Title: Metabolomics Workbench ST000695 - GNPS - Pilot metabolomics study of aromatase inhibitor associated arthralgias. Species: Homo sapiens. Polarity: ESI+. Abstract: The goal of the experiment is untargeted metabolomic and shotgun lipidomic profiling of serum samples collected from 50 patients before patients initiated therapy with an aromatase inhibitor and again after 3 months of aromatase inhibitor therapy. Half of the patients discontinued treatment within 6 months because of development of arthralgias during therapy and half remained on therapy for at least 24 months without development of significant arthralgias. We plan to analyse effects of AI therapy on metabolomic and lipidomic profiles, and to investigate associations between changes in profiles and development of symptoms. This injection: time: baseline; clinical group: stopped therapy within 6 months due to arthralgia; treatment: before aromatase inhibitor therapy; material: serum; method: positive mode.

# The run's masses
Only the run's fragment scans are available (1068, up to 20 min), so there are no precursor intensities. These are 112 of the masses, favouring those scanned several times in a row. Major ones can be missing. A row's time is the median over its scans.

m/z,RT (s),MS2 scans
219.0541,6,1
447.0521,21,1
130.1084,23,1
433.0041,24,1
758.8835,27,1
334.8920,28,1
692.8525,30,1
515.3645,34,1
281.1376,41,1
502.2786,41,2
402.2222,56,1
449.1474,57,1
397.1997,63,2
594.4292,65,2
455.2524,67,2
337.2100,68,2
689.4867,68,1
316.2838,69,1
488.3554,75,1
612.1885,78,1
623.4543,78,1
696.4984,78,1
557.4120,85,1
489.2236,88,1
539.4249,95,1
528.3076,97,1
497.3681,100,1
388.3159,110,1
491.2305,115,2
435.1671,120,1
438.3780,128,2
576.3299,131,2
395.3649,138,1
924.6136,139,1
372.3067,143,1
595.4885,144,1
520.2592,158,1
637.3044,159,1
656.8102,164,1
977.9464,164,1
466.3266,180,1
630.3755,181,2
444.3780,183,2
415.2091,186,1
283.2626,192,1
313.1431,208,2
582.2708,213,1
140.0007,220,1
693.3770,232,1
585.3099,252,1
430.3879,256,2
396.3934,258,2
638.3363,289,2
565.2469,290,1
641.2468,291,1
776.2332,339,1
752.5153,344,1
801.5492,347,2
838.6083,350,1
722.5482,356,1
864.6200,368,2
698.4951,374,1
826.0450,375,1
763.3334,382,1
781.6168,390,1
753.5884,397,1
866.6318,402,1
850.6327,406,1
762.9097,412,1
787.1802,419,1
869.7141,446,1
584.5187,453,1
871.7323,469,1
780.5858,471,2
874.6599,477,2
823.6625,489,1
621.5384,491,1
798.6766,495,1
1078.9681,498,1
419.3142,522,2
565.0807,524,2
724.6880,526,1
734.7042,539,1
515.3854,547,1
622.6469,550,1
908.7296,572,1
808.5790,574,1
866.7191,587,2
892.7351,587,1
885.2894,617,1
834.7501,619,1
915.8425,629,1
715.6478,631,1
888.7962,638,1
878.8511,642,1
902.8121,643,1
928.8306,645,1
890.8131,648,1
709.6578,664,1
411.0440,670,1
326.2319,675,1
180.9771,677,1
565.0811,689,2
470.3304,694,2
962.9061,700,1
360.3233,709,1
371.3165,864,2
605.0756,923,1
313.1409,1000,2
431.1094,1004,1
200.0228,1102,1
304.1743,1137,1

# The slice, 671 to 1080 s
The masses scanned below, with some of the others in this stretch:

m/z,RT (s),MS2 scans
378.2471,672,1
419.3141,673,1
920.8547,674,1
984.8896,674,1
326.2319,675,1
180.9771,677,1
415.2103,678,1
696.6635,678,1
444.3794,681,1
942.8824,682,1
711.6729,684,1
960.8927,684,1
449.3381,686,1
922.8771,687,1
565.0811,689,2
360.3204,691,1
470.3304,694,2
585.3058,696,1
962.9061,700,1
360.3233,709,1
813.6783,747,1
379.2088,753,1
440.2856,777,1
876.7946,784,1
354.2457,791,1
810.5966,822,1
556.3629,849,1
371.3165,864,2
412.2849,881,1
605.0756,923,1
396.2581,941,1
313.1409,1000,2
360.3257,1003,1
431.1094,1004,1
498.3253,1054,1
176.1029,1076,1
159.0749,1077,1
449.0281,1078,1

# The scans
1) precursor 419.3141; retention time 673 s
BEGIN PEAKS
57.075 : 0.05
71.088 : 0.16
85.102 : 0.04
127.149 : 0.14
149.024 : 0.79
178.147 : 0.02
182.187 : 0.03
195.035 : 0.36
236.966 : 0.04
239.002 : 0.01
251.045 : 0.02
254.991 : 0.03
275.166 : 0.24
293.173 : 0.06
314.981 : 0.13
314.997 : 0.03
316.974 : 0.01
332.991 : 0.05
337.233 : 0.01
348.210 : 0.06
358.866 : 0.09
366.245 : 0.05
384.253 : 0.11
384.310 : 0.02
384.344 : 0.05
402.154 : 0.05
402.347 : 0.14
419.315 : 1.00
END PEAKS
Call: Composition C26H43O4+; not identified further. Class: Benzene and substituted derivatives.
Possible structures for C26H42O4 [M+H]+ (probability): Diisononyl phthalate, CC(C)CCCCCCOC(=O)c1ccccc1C(=O)OCCCCCCC(C)C (22%); bis(3,4,4-trimethylhexyl) benzene-1,2-dicarboxylate, CCC(C)(C)C(C)CCOC(=O)c1ccccc1C(=O)OCCC(C)C(C)(C)CC (5%); bis(5-ethylheptyl) benzene-1,2-dicarboxylate, CCC(CC)CCCCOC(=O)c1ccccc1C(=O)OCCCCC(CC)CC (4%); bis(4,6-dimethylheptyl) benzene-1,2-dicarboxylate, CC(C)CC(C)CCCOC(=O)c1ccccc1C(=O)OCCCC(C)CC(C)C (4%); Dinonyl phthalate, CCCCCCCCCOC(=O)c1ccccc1C(=O)OCCCCCCCCC (4%); something else (61%)
Peak formulas, by exact mass: 419.315 C26H43O4+ (precursor); 275.166 C17H23O3+; 149.024 C8H5O3+; 127.149 C9H19+; 85.102 C6H13+

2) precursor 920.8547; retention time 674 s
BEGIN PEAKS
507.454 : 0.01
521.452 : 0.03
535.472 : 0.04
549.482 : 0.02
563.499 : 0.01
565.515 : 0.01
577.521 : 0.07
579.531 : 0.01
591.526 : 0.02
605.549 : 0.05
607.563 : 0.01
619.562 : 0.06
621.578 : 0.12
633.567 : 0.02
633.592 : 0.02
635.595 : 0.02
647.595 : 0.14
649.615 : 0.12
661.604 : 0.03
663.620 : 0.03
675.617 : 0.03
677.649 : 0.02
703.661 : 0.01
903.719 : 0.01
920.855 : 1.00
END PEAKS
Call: Formula only (level 4): ion C58H114NO6+; adduct uncertain.
Peak formulas, by exact mass: 920.855 C58H114NO6+ (precursor); 703.661 C46H87O4+; 677.649 C44H85O4+; 675.617 C43H81NO4+•; 661.604 C42H79NO4+•; 649.615 C42H81O4+; 647.595 C42H79O4+; 635.595 C41H79O4+; 633.567 C40H75NO4+•; 621.578 C40H77O4+; 619.562 C40H75O4+; 607.563 C39H75O4+; 605.549 C39H73O4+; 591.526 C37H69NO4+•; 579.531 C37H71O4+; 577.521 C37H69O4+; 563.499 C36H67O4+; 535.472 C34H63O4+

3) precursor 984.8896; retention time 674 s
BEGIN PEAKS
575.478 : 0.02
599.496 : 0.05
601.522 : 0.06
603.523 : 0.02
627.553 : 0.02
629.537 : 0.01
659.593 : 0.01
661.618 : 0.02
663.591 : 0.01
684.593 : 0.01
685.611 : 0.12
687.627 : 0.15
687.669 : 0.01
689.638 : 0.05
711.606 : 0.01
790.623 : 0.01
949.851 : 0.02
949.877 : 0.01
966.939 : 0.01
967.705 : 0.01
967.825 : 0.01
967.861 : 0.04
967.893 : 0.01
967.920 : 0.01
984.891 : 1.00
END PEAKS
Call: Composition C63H118NO6+; not identified further. Class: Glycerolipids.
Peak formulas, by exact mass: 984.891 C63H118NO6+ (precursor); 687.627 C45H83O4+; 685.611 C45H81O4+; 684.593 C44H78NO4+; 661.618 C43H81O4+; 627.553 C38H75O6+; 603.523 C38H69NO4+•; 601.522 C39H69O4+

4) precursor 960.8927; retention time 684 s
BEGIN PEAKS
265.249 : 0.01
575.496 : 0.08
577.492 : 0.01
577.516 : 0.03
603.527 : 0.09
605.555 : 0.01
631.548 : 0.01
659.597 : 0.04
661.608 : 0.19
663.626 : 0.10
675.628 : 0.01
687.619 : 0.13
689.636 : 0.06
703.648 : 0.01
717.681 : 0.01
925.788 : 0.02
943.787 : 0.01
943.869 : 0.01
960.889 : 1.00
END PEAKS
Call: Composition C61H118NO6+; not identified further. Class: Glycerolipids.
Peak formulas, by exact mass: 960.889 C61H118NO6+ (precursor); 689.636 C44H83NO4+•; 687.619 C44H81NO4+•; 675.628 C44H83O4+; 663.626 C43H83O4+; 659.597 C43H79O4+; 605.555 C39H73O4+; 603.527 C38H69NO4+•; 577.516 C37H69O4+

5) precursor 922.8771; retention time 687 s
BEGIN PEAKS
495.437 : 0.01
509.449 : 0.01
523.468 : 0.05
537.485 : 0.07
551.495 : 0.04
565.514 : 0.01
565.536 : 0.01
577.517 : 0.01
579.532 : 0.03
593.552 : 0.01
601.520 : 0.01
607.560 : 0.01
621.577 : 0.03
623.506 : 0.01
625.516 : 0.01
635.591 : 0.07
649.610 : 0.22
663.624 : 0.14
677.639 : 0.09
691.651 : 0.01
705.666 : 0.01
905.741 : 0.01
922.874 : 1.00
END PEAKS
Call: triacylglycerol; TG 55:0; C58H112O6; [M+NH4]+. Only the total of carbons and double bonds is known.
Peak formulas, by exact mass: 922.874 C58H116NO6+ (precursor); 663.624 C43H83O4+; 649.610 C42H81O4+; 621.577 C40H77O4+; 579.532 C37H71O4+; 537.485 C34H65O4+

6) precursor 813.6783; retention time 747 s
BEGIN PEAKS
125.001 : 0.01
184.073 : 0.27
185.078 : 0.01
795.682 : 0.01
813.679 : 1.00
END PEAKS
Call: [M+H]+ of SM 42:2;O2, C47H93N2O6P.
Peak formulas, by exact mass: 813.679 C47H94N2O6P+ (precursor); 184.073 C5H15NO4P+

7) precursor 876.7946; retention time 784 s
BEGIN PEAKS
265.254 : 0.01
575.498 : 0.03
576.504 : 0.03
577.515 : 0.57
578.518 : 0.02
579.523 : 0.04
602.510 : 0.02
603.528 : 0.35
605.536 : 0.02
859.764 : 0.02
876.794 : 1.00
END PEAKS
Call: Likely formula C55H102O6 ([M+NH4]+, ion C55H106NO6+). Class: Glycerolipids.
Peak formulas, by exact mass: 876.794 C55H106NO6+ (precursor); 577.515 C37H69O4+

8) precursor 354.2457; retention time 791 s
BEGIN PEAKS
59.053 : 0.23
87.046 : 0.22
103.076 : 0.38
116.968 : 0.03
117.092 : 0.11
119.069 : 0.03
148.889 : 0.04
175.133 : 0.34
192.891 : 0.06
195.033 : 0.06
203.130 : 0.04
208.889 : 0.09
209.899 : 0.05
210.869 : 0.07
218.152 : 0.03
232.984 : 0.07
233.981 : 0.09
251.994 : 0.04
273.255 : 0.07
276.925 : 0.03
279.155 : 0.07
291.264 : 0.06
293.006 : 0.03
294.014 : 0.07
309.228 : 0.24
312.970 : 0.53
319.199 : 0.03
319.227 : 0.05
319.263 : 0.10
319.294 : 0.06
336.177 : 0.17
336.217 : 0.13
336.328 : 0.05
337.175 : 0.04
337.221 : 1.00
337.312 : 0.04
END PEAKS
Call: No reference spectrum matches. No formula scored well. Losses from the precursor: NH3 to 337.221. Fragments with one fitting formula: 117.092 C6H13O2+, 103.076 C5H11O2+.

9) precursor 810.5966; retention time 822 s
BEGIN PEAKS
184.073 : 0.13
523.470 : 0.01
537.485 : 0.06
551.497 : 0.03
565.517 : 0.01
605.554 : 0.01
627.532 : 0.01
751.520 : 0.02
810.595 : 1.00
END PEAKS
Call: Likely formula C46H84NO8P ([M+H]+, ion C46H85NO8P+). Class: Glycerophospholipids.
Peak formulas, by exact mass: 810.595 C46H85NO8P+ (precursor); 627.532 C41H71O4+; 565.517 C36H69O4+; 537.485 C34H65O4+; 523.470 C33H63O4+; 184.073 C5H15NO4P+

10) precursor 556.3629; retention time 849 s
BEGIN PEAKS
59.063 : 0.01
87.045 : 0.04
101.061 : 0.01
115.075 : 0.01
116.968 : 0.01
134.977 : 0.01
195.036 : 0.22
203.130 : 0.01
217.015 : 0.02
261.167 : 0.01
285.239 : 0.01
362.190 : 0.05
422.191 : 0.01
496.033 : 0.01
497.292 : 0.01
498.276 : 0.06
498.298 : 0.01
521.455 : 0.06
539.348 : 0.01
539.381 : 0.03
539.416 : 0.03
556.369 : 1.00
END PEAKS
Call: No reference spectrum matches. No formula scored well. Fragments with one fitting formula: 101.061 C5H9O2+, 87.045 C4H7O2+.

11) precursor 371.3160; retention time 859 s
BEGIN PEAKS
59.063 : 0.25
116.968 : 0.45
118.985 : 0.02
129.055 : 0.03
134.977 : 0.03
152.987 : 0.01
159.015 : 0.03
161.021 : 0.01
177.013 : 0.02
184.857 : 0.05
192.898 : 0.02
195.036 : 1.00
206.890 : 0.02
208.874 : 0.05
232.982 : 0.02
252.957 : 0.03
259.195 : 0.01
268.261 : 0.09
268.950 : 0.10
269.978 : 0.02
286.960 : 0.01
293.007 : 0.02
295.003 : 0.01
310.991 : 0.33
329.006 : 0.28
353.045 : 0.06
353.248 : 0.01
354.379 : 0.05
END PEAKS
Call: Tentative composition C22H43O4+. This spectrum alone may not be enough to confirm it. Some main peaks are unassigned, so the spectrum may be mixed.

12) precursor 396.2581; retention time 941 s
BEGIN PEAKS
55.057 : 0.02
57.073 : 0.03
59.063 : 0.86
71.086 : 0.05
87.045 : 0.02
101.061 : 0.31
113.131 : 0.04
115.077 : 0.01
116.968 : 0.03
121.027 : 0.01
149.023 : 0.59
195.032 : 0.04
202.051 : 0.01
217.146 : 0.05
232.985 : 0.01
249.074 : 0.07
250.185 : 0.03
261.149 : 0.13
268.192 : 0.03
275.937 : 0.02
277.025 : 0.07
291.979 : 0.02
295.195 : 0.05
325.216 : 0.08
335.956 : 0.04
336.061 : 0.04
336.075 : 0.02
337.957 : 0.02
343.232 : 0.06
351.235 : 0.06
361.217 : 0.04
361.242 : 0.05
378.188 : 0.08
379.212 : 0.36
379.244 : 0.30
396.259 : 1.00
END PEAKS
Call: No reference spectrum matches. No formula scored well. Fragments with one fitting formula: 101.061 C5H9O2+, 71.086 C5H11+.

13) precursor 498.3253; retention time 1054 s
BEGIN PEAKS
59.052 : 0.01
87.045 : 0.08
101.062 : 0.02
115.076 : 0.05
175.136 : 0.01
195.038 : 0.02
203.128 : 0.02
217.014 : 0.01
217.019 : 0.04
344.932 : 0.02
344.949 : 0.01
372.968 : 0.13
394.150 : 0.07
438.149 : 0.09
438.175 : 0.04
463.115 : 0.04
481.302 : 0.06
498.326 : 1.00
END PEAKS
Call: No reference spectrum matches. No formula scored well. Losses from the precursor: NH3 to 481.302. Fragments with one fitting formula: 115.076 C6H11O2+, 87.045 C4H7O2+.

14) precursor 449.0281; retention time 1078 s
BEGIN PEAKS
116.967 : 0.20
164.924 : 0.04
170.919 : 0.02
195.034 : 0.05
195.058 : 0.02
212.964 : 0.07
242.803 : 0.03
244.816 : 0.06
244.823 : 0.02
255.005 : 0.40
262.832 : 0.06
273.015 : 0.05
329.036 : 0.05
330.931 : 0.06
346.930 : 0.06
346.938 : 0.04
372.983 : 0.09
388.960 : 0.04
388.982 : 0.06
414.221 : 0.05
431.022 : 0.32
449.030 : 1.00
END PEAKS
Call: Reads as inorganic or metal-containing ion.

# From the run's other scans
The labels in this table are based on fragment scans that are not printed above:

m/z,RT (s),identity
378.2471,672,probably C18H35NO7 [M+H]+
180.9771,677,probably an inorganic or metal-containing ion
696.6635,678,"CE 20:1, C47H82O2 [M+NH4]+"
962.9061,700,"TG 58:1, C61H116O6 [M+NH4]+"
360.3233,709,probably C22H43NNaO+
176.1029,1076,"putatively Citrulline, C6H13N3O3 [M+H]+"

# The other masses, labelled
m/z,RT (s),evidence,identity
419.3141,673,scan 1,C26H43O4+
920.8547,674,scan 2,C58H114NO6+
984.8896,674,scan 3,C63H118NO6+
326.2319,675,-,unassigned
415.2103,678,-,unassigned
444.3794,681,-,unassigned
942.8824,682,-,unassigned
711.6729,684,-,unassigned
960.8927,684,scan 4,C61H118NO6+
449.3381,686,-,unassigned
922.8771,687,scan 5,"TG 55:0, C58H112O6 [M+NH4]+"
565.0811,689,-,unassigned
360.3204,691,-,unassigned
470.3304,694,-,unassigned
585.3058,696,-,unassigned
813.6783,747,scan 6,"SM 42:2;O2, C47H93N2O6P [M+H]+"
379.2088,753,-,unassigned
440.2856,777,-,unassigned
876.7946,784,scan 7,probably C55H102O6 [M+NH4]+
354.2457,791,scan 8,unassigned
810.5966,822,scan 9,probably C46H84NO8P [M+H]+
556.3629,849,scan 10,unassigned
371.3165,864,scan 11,tentatively C22H43O4+ (the spectrum may be mixed)
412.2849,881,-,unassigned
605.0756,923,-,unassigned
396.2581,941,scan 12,unassigned
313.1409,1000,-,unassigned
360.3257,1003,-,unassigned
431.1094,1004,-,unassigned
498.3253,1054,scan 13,unassigned
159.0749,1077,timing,probably [M+H-NH3]+ of the molecule that gives 176.1029 (putatively Citrulline)
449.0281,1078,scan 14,probably an inorganic or metal-containing ion

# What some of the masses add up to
- At 1076 s, 2 masses probably come from one molecule, putatively Citrulline (C6H13N3O3): 176.1029 [M+H]+ and 159.0749 [M+H-NH3]+.